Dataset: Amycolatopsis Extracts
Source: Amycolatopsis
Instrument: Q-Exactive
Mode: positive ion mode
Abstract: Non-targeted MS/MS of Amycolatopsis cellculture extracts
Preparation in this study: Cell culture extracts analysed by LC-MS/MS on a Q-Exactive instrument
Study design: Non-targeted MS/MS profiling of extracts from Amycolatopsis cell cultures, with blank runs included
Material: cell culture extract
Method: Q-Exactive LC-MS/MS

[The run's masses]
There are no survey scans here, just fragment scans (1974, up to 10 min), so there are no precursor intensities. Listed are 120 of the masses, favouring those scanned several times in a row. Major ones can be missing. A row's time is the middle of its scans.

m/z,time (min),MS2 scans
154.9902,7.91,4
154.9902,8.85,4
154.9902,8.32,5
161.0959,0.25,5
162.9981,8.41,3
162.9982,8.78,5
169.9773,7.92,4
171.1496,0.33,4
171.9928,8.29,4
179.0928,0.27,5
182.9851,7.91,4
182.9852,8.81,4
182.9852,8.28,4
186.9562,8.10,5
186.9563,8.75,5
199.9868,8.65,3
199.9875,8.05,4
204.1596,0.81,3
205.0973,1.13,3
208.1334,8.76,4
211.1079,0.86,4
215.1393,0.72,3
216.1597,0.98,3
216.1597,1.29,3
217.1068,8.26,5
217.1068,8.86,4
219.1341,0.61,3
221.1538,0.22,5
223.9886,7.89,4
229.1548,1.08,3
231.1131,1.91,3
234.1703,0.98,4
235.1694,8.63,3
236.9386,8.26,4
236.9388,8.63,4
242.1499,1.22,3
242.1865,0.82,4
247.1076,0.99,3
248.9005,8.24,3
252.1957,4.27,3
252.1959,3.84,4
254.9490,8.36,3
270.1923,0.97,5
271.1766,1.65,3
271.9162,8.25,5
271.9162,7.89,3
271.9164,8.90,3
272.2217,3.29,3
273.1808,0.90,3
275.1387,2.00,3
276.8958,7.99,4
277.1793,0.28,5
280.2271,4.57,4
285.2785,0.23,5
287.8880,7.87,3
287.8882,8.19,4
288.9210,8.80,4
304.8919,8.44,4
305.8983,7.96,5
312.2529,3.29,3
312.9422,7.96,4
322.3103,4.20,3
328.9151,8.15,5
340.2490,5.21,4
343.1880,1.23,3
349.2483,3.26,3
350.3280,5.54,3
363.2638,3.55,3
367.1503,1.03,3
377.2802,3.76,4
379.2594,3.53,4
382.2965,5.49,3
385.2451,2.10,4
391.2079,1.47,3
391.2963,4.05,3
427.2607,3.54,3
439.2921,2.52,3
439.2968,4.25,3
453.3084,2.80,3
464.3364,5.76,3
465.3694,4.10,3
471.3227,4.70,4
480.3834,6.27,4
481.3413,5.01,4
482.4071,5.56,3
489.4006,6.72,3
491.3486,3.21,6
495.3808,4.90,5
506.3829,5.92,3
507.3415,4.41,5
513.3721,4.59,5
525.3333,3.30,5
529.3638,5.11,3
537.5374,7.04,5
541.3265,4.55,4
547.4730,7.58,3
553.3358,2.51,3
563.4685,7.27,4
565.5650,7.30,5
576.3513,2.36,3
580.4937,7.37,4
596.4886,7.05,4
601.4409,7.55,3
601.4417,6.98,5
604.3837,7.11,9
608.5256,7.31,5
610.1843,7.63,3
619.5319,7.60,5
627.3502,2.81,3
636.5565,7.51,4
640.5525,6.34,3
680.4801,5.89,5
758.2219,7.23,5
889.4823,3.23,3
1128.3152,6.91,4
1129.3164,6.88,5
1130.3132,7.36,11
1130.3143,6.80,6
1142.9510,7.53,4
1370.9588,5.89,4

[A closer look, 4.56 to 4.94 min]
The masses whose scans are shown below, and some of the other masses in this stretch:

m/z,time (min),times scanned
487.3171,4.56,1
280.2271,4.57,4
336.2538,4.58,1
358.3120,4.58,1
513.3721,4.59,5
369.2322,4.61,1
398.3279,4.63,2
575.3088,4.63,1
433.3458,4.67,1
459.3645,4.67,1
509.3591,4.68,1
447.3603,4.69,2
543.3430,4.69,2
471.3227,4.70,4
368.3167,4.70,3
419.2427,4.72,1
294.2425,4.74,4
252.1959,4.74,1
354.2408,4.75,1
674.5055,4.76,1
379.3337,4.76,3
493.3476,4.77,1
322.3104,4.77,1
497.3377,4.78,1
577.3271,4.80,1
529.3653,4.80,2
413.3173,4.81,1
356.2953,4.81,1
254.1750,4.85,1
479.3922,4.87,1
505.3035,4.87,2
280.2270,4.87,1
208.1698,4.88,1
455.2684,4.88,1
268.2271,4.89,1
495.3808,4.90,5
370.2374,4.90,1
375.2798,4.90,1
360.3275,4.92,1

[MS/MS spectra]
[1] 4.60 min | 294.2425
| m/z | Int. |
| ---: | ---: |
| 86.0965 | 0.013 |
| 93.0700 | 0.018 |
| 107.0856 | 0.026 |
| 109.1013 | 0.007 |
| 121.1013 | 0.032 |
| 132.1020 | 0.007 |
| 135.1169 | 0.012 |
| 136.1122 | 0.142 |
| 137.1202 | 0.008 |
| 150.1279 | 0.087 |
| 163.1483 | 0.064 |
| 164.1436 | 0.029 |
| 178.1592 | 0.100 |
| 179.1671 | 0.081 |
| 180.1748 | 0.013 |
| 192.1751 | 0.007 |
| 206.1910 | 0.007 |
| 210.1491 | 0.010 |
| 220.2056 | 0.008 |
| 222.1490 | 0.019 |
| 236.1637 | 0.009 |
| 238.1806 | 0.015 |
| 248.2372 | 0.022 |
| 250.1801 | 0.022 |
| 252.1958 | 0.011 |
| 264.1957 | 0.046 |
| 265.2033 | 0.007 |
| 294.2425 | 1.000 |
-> Ion formula C18H32NO2+; adduct and structure open. Estimated probability 0.96. Class: Carboxylic acids and derivatives.
Peak assignments: 86.0965 C5H12N+; 93.0700 C7H9+; 107.0856 C8H11+; 109.1013 C8H13+; 121.1013 C9H13+; 132.1020 C6H14NO2+; 135.1169 C10H15+; 136.1122 C9H14N+; 150.1279 C10H16N+; 163.1483 C12H19+; 164.1436 C11H18N+; 178.1592 C12H20N+; 180.1748 C12H22N+; 192.1751 C13H22N+; 206.1910 C14H24N+ (loss of C4H8O2); 210.1491 C12H20NO2+ (loss of C6H12); 220.2056 C15H26N+ (loss of C3H6O2); 222.1490 C13H20NO2+ (loss of C5H12); 236.1637 C14H22NO2+ (loss of C4H10); 238.1806 C14H24NO2+ (loss of C4H8); 248.2372 C17H30N+ (loss of CH2O2); 250.1801 C15H24NO2+ (loss of C3H8); 252.1958 C15H26NO2+ (loss of C3H6); 264.1957 C16H26NO2+ (loss of C2H6); 294.2425 C18H32NO2+ (precursor)

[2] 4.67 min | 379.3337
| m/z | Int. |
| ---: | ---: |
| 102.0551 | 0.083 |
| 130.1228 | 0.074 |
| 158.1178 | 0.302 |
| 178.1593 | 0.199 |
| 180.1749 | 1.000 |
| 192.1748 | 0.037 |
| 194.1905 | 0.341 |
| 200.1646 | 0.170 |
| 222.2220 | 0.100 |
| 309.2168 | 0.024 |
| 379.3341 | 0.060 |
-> Formula candidates: C23H43N2O2+, score 0.74. The first would be C23H42N2O2 as [M+H]+. Under C23H43N2O2+: peaks explained: 222.2220 C15H28N+, 200.1646 C11H22NO2+, 194.1905 C13H24N+, 180.1749 C12H22N+, 178.1593 C12H20N+, 158.1178 C8H16NO2+, 130.1228 C7H16NO+, 102.0551 C4H8NO2+. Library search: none.

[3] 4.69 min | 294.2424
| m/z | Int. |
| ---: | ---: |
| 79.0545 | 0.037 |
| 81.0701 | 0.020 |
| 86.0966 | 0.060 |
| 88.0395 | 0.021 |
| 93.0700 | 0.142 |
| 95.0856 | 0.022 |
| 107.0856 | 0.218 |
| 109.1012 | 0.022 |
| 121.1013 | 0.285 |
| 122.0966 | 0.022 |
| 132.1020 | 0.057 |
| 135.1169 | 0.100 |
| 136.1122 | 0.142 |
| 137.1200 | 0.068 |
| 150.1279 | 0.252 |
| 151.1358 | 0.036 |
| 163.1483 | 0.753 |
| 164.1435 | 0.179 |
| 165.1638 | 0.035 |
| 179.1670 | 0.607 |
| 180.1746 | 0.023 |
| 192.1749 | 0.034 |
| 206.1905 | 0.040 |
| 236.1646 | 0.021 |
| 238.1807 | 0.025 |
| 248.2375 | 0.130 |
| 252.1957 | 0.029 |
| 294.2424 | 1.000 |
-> Ion formula C18H32NO2+; adduct and structure open. Estimated probability 1.00. Class: Carboxylic acids and derivatives.
Peak assignments: 79.0545 C6H7+; 86.0966 C5H12N+; 93.0700 C7H9+; 107.0856 C8H11+; 121.1013 C9H13+; 132.1020 C6H14NO2+; 135.1169 C10H15+; 136.1122 C9H14N+; 150.1279 C10H16N+; 163.1483 C12H19+; 164.1435 C11H18N+; 165.1638 C12H21+; 192.1749 C13H22N+; 206.1905 C14H24N+ (loss of C4H8O2); 248.2375 C17H30N+ (loss of CH2O2); 294.2424 C18H32NO2+ (precursor)

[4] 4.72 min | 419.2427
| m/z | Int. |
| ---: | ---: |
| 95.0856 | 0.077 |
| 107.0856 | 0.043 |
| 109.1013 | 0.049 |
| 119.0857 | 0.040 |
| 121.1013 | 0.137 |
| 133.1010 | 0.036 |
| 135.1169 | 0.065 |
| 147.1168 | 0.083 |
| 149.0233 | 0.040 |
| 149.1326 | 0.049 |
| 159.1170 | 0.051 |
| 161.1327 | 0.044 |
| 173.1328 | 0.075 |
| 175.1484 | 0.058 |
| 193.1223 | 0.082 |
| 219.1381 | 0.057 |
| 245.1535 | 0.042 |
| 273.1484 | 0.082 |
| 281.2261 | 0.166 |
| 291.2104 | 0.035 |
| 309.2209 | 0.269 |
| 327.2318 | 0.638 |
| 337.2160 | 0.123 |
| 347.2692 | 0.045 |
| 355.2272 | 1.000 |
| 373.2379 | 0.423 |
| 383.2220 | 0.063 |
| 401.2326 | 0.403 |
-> Ion formula C24H35O6+; adduct and structure open. Estimated probability 1.00.
Peak assignments: 95.0856 C7H11+; 107.0856 C8H11+; 109.1013 C8H13+; 121.1013 C9H13+; 135.1169 C10H15+; 147.1168 C11H15+; 149.0233 C8H5O3+; 149.1326 C11H17+; 159.1170 C12H15+; 161.1327 C12H17+; 173.1328 C13H17+; 175.1484 C13H19+; 193.1223 C12H17O2+; 219.1381 C14H19O2+; 245.1535 C16H21O2+; 273.1484 C17H21O3+; 281.2261 C21H29+; 309.2209 C22H29O+; 327.2318 C22H31O2+ (loss of C2H4O4); 337.2160 C23H29O2+; 355.2272 C23H31O3+ (loss of CH2O2 + H2O); 373.2379 C23H33O4+ (loss of CH2O2); 383.2220 C24H31O4+ (loss of 2 H2O); 401.2326 C24H33O5+ (loss of H2O)

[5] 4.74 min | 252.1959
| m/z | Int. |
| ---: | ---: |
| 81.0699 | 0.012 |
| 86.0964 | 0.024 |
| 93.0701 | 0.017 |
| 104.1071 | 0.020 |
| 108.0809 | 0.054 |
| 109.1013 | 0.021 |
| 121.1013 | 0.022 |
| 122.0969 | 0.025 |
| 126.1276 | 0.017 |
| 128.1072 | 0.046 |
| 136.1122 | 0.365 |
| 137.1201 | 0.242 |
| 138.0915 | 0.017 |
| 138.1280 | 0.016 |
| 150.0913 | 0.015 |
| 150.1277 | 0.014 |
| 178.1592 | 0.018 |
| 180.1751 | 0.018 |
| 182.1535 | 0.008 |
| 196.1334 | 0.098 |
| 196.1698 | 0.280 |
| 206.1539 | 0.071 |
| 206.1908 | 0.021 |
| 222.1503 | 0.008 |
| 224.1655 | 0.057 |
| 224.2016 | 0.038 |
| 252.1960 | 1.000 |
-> Ion formula C15H26NO2+; adduct and structure open. Estimated probability 1.00. Class: Carboxylic acids and derivatives.
Peak assignments: 86.0964 C5H12N+; 93.0701 C7H9+; 104.1071 C5H14NO+; 108.0809 C7H10N+; 109.1013 C8H13+; 121.1013 C9H13+; 122.0969 C8H12N+; 126.1276 C8H16N+; 128.1072 C7H14NO+; 136.1122 C9H14N+; 138.0915 C8H12NO+; 138.1280 C9H16N+; 150.0913 C9H12NO+; 178.1592 C12H20N+ (loss of C3H6O2); 180.1751 C12H22N+ (loss of C3H4O2); 196.1334 C11H18NO2+ (loss of C4H8); 196.1698 C12H22NO+ (loss of C3H4O); 206.1539 C13H20NO+ (loss of C2H6O); 206.1908 C14H24N+ (loss of CH2O2); 224.1655 C13H22NO2+ (loss of C2H4); 224.2016 C14H26NO+ (loss of CO); 252.1960 C15H26NO2+ (precursor)

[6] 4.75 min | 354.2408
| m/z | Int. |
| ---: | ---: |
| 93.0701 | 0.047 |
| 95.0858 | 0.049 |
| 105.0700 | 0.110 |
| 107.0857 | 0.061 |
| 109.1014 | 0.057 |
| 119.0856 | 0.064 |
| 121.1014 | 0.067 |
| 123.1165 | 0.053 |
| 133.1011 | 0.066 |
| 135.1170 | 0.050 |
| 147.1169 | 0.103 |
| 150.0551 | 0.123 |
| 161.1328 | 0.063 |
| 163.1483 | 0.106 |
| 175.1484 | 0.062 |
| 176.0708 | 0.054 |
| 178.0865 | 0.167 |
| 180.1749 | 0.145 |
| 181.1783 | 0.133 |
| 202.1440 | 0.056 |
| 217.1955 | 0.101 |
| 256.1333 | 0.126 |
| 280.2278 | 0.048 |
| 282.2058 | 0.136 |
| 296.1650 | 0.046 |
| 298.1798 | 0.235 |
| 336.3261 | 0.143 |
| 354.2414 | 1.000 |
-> Low-mass fragments fit 163.1483 C12H19+, 161.1328 C12H17+, 147.1169 C11H15+, 135.1170 C10H15+, 133.1011 C10H13+, 123.1165 C9H15+, 121.1014 C9H13+, 119.0856 C9H11+, 109.1014 C8H13+, 107.0857 C8H11+, 105.0700 C8H9+, 95.0858 C7H11+, 93.0701 C7H9+. No confident formula. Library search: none.

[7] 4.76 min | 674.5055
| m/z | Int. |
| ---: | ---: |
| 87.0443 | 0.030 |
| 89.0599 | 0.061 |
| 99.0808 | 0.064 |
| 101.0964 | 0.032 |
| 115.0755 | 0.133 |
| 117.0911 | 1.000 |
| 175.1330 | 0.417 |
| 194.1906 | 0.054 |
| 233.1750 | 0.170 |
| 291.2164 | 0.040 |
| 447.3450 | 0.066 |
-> [M+NH4]+ of C33H68O12, probably PPG (11), CC(O)COC(C)COC(C)COC(C)COC(C)COC(C)COC(C)COC(C)COC(C)COC(C)COC(C)CO. Estimated probability 0.71. Class: Organooxygen compounds.
Peak assignments: 89.0599 C4H9O2+ (piece *COC(C)CO); 99.0808 C6H11O+; 115.0755 C6H11O2+; 117.0911 C6H13O2+; 175.1330 C9H19O3+; 194.1906 C13H24N+; 233.1750 C12H25O4+; 291.2164 C15H31O5+
Ranked candidates for C33H68O12 [M+NH4]+: 0.71 PPG (11), CC(O)COC(C)COC(C)COC(C)COC(C)COC(C)COC(C)COC(C)COC(C)COC(C)COC(C)CO; 0.29 none of these

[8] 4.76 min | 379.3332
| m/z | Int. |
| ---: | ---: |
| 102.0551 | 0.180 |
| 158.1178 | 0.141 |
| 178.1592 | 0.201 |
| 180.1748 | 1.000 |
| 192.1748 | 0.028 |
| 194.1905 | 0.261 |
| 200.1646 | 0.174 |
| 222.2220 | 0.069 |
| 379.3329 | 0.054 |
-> Formula candidates: C23H43N2O2+, score 0.68. The first would be C23H42N2O2 as [M+H]+. Under C23H43N2O2+: peaks explained: 222.2220 C15H28N+, 200.1646 C11H22NO2+, 194.1905 C13H24N+, 180.1748 C12H22N+, 178.1592 C12H20N+, 158.1178 C8H16NO2+, 102.0551 C4H8NO2+. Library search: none.

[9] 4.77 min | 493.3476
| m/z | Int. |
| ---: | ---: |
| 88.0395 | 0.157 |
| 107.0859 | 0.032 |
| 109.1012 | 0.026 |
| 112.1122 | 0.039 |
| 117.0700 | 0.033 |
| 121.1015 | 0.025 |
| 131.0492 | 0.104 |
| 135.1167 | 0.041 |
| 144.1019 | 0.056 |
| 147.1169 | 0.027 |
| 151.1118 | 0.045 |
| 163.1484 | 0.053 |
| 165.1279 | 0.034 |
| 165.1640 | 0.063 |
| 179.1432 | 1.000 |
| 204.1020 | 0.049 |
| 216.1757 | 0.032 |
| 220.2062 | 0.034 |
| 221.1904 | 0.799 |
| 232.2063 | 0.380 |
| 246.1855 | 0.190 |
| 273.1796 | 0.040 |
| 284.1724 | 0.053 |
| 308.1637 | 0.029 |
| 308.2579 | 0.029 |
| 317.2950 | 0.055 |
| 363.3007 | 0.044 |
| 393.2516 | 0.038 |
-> Low-mass fragments fit 165.1640 C12H21+, 163.1484 C12H19+, 88.0395 C3H6NO2+. Formula candidates: C24H49N2O8+, score 0.17. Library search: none.

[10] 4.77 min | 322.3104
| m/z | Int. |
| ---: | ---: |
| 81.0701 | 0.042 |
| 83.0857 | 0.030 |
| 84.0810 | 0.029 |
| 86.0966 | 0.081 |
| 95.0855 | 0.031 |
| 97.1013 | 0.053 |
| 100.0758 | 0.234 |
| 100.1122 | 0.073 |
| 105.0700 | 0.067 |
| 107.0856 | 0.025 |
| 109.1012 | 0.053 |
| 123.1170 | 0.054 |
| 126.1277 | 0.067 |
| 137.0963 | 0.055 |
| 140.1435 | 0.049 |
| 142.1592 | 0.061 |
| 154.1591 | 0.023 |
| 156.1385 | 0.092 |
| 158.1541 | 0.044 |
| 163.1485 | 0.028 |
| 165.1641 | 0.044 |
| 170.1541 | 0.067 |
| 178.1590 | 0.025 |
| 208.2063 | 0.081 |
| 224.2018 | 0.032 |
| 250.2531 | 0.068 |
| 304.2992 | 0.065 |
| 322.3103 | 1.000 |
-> Ion formula probably C21H40NO+. Estimated probability 0.81.
Peak assignments: 81.0701 C6H9+; 83.0857 C6H11+; 84.0810 C5H10N+; 86.0966 C5H12N+; 95.0855 C7H11+; 97.1013 C7H13+; 100.0758 C5H10NO+; 100.1122 C6H14N+; 105.0700 C8H9+; 107.0856 C8H11+; 109.1012 C8H13+; 123.1170 C9H15+; 126.1277 C8H16N+; 137.0963 C9H13O+; 140.1435 C9H18N+; 142.1592 C9H20N+; 154.1591 C10H20N+; 156.1385 C9H18NO+; 158.1541 C9H20NO+; 163.1485 C12H19+; 165.1641 C12H21+; 170.1541 C10H20NO+; 178.1590 C12H20N+; 208.2063 C14H26N+; 224.2018 C14H26NO+ (loss of C7H14); 250.2531 C17H32N+ (loss of C4H8O); 304.2992 C21H38N+ (loss of H2O); 322.3103 C21H40NO+ (precursor)

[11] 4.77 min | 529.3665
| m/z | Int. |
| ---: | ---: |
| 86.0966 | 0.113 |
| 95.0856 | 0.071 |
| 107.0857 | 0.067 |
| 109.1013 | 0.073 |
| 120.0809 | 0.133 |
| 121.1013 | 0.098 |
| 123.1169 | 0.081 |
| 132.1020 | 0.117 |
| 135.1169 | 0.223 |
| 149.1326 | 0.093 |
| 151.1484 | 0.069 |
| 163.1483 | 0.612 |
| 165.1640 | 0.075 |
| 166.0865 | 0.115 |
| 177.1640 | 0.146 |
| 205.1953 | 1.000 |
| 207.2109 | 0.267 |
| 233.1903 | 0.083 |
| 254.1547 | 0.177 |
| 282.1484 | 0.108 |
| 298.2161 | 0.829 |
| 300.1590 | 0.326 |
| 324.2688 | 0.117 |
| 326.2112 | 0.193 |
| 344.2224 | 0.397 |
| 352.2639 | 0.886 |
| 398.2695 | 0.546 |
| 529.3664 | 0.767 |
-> Ion formula C31H49N2O5+; adduct and structure open. Estimated probability 1.00.
Peak assignments: 86.0966 C5H12N+; 95.0856 C7H11+; 107.0857 C8H11+; 109.1013 C8H13+; 120.0809 C8H10N+; 121.1013 C9H13+; 123.1169 C9H15+; 132.1020 C6H14NO2+; 135.1169 C10H15+; 149.1326 C11H17+; 151.1484 C11H19+; 163.1483 C12H19+; 165.1640 C12H21+; 166.0865 C9H12NO2+; 177.1640 C13H21+; 205.1953 C15H25+; 207.2109 C15H27+; 233.1903 C16H25O+; 254.1547 C17H20NO+; 282.1484 C18H20NO2+; 298.2161 C20H28NO+; 300.1590 C18H22NO3+; 324.2688 C23H34N+; 326.2112 C21H28NO2+; 344.2224 C21H30NO3+; 352.2639 C24H34NO+; 398.2695 C25H36NO3+; 529.3664 C31H49N2O5+ (precursor)

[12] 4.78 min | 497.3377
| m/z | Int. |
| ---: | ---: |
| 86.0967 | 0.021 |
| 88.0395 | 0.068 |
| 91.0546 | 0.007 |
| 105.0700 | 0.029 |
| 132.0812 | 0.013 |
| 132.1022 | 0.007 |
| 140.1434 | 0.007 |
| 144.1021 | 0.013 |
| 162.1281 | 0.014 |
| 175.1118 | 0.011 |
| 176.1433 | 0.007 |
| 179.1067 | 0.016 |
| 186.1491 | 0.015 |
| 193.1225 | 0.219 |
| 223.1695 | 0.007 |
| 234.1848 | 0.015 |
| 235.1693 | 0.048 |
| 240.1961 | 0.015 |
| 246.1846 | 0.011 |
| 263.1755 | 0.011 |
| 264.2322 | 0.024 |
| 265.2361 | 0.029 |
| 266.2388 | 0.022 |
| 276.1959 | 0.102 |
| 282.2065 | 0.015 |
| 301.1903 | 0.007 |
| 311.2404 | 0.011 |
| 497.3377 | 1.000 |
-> Ion formula probably C30H45N2O4+. Estimated probability 0.81. Class: Benzene and substituted derivatives.
Peak assignments: 86.0967 C5H12N+; 88.0395 C3H6NO2+; 105.0700 C8H9+; 132.0812 C9H10N+; 144.1021 C7H14NO2+; 162.1281 C11H16N+; 175.1118 C12H15O+; 179.1067 C11H15O2+; 186.1491 C10H20NO2+; 193.1225 C12H17O2+; 234.1848 C15H24NO+; 235.1693 C15H23O2+; 240.1961 C14H26NO2+; 246.1846 C16H24NO+; 263.1755 C15H23N2O2+; 264.2322 C17H30NO+; 276.1959 C17H26NO2+; 282.2065 C16H28NO3+; 497.3377 C30H45N2O4+ (precursor)
Ranked candidates for C30H44N2O4 [M+H]+: 0.20 CCc1c(CCNCC=CC=CCNCCc2ccc(OC)c(OC)c2CC)ccc(OC)c1OC; 0.80 none of these

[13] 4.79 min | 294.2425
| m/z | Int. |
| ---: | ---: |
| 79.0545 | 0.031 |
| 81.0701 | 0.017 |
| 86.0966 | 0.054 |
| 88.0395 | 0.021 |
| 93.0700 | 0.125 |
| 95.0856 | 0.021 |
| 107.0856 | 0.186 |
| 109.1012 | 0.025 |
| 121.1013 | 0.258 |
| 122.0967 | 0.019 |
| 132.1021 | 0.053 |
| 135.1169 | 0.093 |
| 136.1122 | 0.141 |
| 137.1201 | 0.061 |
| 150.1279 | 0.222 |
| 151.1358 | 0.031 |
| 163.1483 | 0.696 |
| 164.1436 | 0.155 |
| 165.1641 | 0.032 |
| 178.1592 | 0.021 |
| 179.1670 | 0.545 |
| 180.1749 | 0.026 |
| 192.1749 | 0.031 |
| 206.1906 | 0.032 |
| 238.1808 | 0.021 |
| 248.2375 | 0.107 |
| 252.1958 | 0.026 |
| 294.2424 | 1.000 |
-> Ion formula C18H32NO2+; adduct and structure open. Estimated probability 1.00. Class: Carboxylic acids and derivatives.
Peak assignments: 79.0545 C6H7+; 86.0966 C5H12N+; 93.0700 C7H9+; 107.0856 C8H11+; 121.1013 C9H13+; 132.1021 C6H14NO2+; 135.1169 C10H15+; 136.1122 C9H14N+; 150.1279 C10H16N+; 163.1483 C12H19+; 164.1436 C11H18N+; 165.1641 C12H21+; 192.1749 C13H22N+; 206.1906 C14H24N+ (loss of C4H8O2); 248.2375 C17H30N+ (loss of CH2O2); 294.2424 C18H32NO2+ (precursor)

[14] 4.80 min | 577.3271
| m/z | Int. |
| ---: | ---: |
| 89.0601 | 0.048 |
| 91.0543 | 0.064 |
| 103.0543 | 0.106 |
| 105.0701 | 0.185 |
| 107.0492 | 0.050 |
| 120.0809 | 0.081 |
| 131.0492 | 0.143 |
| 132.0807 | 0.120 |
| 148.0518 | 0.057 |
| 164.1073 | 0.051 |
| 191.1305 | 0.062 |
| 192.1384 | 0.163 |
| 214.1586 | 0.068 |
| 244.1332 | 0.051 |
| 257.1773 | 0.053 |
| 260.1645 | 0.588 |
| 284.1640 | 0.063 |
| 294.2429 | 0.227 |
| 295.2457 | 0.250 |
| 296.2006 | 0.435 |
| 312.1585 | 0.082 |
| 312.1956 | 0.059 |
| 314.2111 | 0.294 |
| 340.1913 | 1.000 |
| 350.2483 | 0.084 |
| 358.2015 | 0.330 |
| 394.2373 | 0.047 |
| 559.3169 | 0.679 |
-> Ion formula probably C34H45N2O6+. Estimated probability 0.60.
Peak assignments: 91.0543 C7H7+; 103.0543 C8H7+; 105.0701 C8H9+; 107.0492 C7H7O+; 120.0809 C8H10N+; 131.0492 C9H7O+; 132.0807 C9H10N+; 164.1073 C10H14NO+; 192.1384 C12H18NO+; 214.1586 C15H20N+; 244.1332 C15H18NO2+; 260.1645 C16H22NO2+; 284.1640 C18H22NO2+; 294.2429 C18H32NO2+; 296.2006 C20H26NO+; 312.1585 C19H22NO3+; 312.1956 C20H26NO2+; 314.2111 C20H28NO2+; 340.1913 C21H26NO3+; 350.2483 C24H32NO+; 358.2015 C21H28NO4+; 394.2373 C25H32NO3+; 559.3169 C34H43N2O5+ (loss of H2O)

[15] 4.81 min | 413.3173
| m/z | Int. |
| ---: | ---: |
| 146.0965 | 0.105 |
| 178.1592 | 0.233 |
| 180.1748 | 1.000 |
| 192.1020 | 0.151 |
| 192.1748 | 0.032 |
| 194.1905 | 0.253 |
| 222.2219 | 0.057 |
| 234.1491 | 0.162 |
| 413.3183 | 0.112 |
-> Likely formula C26H40N2O2 ([M+H]+, ion C26H41N2O2+). Estimated probability 0.72.
Peak assignments: 146.0965 C10H12N+; 178.1592 C12H20N+; 180.1748 C12H22N+; 192.1020 C11H14NO2+; 194.1905 C13H24N+; 222.2219 C15H28N+; 234.1491 C14H20NO2+; 413.3183 C26H41N2O2+ (precursor)
Ranked candidates for C26H40N2O2 [M+H]+: 0.12 CC(NC(=O)C12CC3CC(CC(C3)C1)C2)C(=O)NC(C)C12CC3CC(CC(C3)C1)C2; 0.09 CC(NC(=O)CCNC(=O)C12CC3CC(CC(C3)C1)C2)C12CC3CC(CC(C3)C1)C2; 0.79 none of these

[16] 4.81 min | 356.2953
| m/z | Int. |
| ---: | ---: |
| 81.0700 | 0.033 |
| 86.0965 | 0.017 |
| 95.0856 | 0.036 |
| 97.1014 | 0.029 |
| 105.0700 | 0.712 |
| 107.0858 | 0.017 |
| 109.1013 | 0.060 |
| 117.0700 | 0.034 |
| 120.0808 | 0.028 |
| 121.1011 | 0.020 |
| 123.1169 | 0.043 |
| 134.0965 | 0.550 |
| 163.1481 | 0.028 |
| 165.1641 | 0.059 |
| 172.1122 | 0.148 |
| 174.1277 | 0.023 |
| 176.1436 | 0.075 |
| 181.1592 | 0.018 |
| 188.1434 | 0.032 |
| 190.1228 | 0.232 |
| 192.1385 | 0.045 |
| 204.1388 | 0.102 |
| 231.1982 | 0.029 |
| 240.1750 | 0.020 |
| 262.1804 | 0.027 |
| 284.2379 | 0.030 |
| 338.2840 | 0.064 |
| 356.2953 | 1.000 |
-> Ion formula C24H38NO+; adduct and structure open. Estimated probability 0.98.
Peak assignments: 81.0700 C6H9+; 95.0856 C7H11+; 97.1014 C7H13+; 105.0700 C8H9+; 109.1013 C8H13+; 117.0700 C9H9+; 123.1169 C9H15+; 134.0965 C9H12N+; 165.1641 C12H21+; 172.1122 C12H14N+; 176.1436 C12H18N+; 188.1434 C13H18N+; 190.1228 C12H16NO+; 192.1385 C12H18NO+; 204.1388 C13H18NO+; 284.2379 C20H30N+ (loss of C4H8O); 338.2840 C24H36N+ (loss of H2O); 356.2953 C24H38NO+ (precursor)

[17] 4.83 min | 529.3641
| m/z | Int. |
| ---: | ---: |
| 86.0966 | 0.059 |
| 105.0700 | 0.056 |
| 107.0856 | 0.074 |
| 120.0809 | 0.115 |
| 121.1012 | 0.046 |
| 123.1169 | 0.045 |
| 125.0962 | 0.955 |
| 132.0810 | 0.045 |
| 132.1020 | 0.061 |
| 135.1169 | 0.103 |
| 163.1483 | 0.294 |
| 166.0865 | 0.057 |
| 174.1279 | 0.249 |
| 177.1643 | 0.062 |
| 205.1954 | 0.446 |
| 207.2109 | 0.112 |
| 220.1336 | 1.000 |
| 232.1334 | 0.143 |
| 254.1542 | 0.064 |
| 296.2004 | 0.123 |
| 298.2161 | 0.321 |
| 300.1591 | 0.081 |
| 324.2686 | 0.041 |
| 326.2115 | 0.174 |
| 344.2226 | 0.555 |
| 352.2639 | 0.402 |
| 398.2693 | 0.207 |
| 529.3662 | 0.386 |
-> Ion formula C31H49N2O5+; adduct and structure open. Estimated probability 0.91.
Peak assignments: 86.0966 C5H12N+; 105.0700 C8H9+; 107.0856 C8H11+; 120.0809 C8H10N+; 121.1012 C9H13+; 123.1169 C9H15+; 125.0962 C8H13O+; 132.0810 C9H10N+; 132.1020 C6H14NO2+; 135.1169 C10H15+; 163.1483 C12H19+; 166.0865 C9H12NO2+; 174.1279 C12H16N+; 177.1643 C13H21+; 205.1954 C15H25+; 207.2109 C15H27+; 220.1336 C13H18NO2+; 232.1334 C14H18NO2+; 254.1542 C17H20NO+; 296.2004 C20H26NO+; 298.2161 C20H28NO+; 300.1591 C18H22NO3+; 324.2686 C23H34N+; 326.2115 C21H28NO2+; 344.2226 C21H30NO3+; 352.2639 C24H34NO+; 398.2693 C25H36NO3+; 529.3662 C31H49N2O5+ (precursor)

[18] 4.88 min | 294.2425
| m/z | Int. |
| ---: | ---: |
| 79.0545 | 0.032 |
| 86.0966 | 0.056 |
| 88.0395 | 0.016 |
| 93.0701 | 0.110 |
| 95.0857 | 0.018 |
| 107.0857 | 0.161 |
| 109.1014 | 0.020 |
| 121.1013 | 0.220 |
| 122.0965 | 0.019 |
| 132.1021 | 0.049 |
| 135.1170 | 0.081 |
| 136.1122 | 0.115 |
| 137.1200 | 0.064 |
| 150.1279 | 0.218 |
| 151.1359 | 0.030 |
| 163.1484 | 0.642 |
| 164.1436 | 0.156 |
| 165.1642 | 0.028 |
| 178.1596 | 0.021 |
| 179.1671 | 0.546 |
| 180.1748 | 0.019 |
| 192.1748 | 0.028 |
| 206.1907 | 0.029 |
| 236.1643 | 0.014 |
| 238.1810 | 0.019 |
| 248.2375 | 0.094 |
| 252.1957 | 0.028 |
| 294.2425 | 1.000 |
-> Ion formula C18H32NO2+; adduct and structure open. Estimated probability 1.00. Class: Carboxylic acids and derivatives.
Peak assignments: 79.0545 C6H7+; 86.0966 C5H12N+; 93.0701 C7H9+; 107.0857 C8H11+; 121.1013 C9H13+; 132.1021 C6H14NO2+; 135.1170 C10H15+; 136.1122 C9H14N+; 150.1279 C10H16N+; 163.1484 C12H19+; 164.1436 C11H18N+; 165.1642 C12H21+; 192.1748 C13H22N+; 206.1907 C14H24N+ (loss of C4H8O2); 248.2375 C17H30N+ (loss of CH2O2); 252.1957 C15H26NO2+ (loss of C3H6); 294.2425 C18H32NO2+ (precursor)

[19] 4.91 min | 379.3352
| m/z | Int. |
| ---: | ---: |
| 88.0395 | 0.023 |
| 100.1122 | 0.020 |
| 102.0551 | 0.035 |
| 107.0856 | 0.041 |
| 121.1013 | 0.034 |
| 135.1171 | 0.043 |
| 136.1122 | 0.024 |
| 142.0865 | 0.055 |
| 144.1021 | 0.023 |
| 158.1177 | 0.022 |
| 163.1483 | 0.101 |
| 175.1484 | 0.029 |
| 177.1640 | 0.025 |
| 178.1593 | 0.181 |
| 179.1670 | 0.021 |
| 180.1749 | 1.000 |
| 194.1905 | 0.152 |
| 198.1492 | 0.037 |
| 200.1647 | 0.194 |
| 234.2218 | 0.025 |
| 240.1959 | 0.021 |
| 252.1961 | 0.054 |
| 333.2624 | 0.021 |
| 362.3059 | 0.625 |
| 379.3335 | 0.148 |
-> Low-mass fragments fit 163.1483 C12H19+, 142.0865 C7H12NO2+. No confident formula. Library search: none.

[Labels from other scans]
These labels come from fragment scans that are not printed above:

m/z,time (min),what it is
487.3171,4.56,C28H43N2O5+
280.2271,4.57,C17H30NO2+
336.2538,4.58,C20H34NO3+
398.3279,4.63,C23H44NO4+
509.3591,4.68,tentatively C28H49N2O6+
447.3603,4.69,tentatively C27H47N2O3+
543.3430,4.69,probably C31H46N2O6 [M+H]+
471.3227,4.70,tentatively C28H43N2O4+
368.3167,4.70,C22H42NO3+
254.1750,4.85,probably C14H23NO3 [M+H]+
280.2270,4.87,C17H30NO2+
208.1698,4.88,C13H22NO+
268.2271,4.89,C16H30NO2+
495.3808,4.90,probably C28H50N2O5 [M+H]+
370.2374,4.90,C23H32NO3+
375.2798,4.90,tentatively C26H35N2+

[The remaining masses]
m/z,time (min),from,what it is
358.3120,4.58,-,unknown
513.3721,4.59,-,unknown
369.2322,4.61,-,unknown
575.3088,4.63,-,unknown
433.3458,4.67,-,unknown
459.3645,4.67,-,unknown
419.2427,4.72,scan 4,C24H35O6+
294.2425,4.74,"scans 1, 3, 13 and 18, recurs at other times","C18H32NO2+ (perhaps background, or a peak's tail)"
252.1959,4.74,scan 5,C15H26NO2+
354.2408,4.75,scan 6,unknown
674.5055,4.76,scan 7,"likely PPG (11), C33H68O12 [M+NH4]+, usually a lab contaminant"
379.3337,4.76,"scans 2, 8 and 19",unknown
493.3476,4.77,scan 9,unknown
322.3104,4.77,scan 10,tentatively C21H40NO+
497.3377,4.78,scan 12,tentatively C30H45N2O4+
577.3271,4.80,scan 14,tentatively C34H45N2O6+
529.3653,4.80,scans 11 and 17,C31H49N2O5+
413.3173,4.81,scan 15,probably C26H40N2O2 [M+H]+
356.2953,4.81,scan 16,C24H38NO+
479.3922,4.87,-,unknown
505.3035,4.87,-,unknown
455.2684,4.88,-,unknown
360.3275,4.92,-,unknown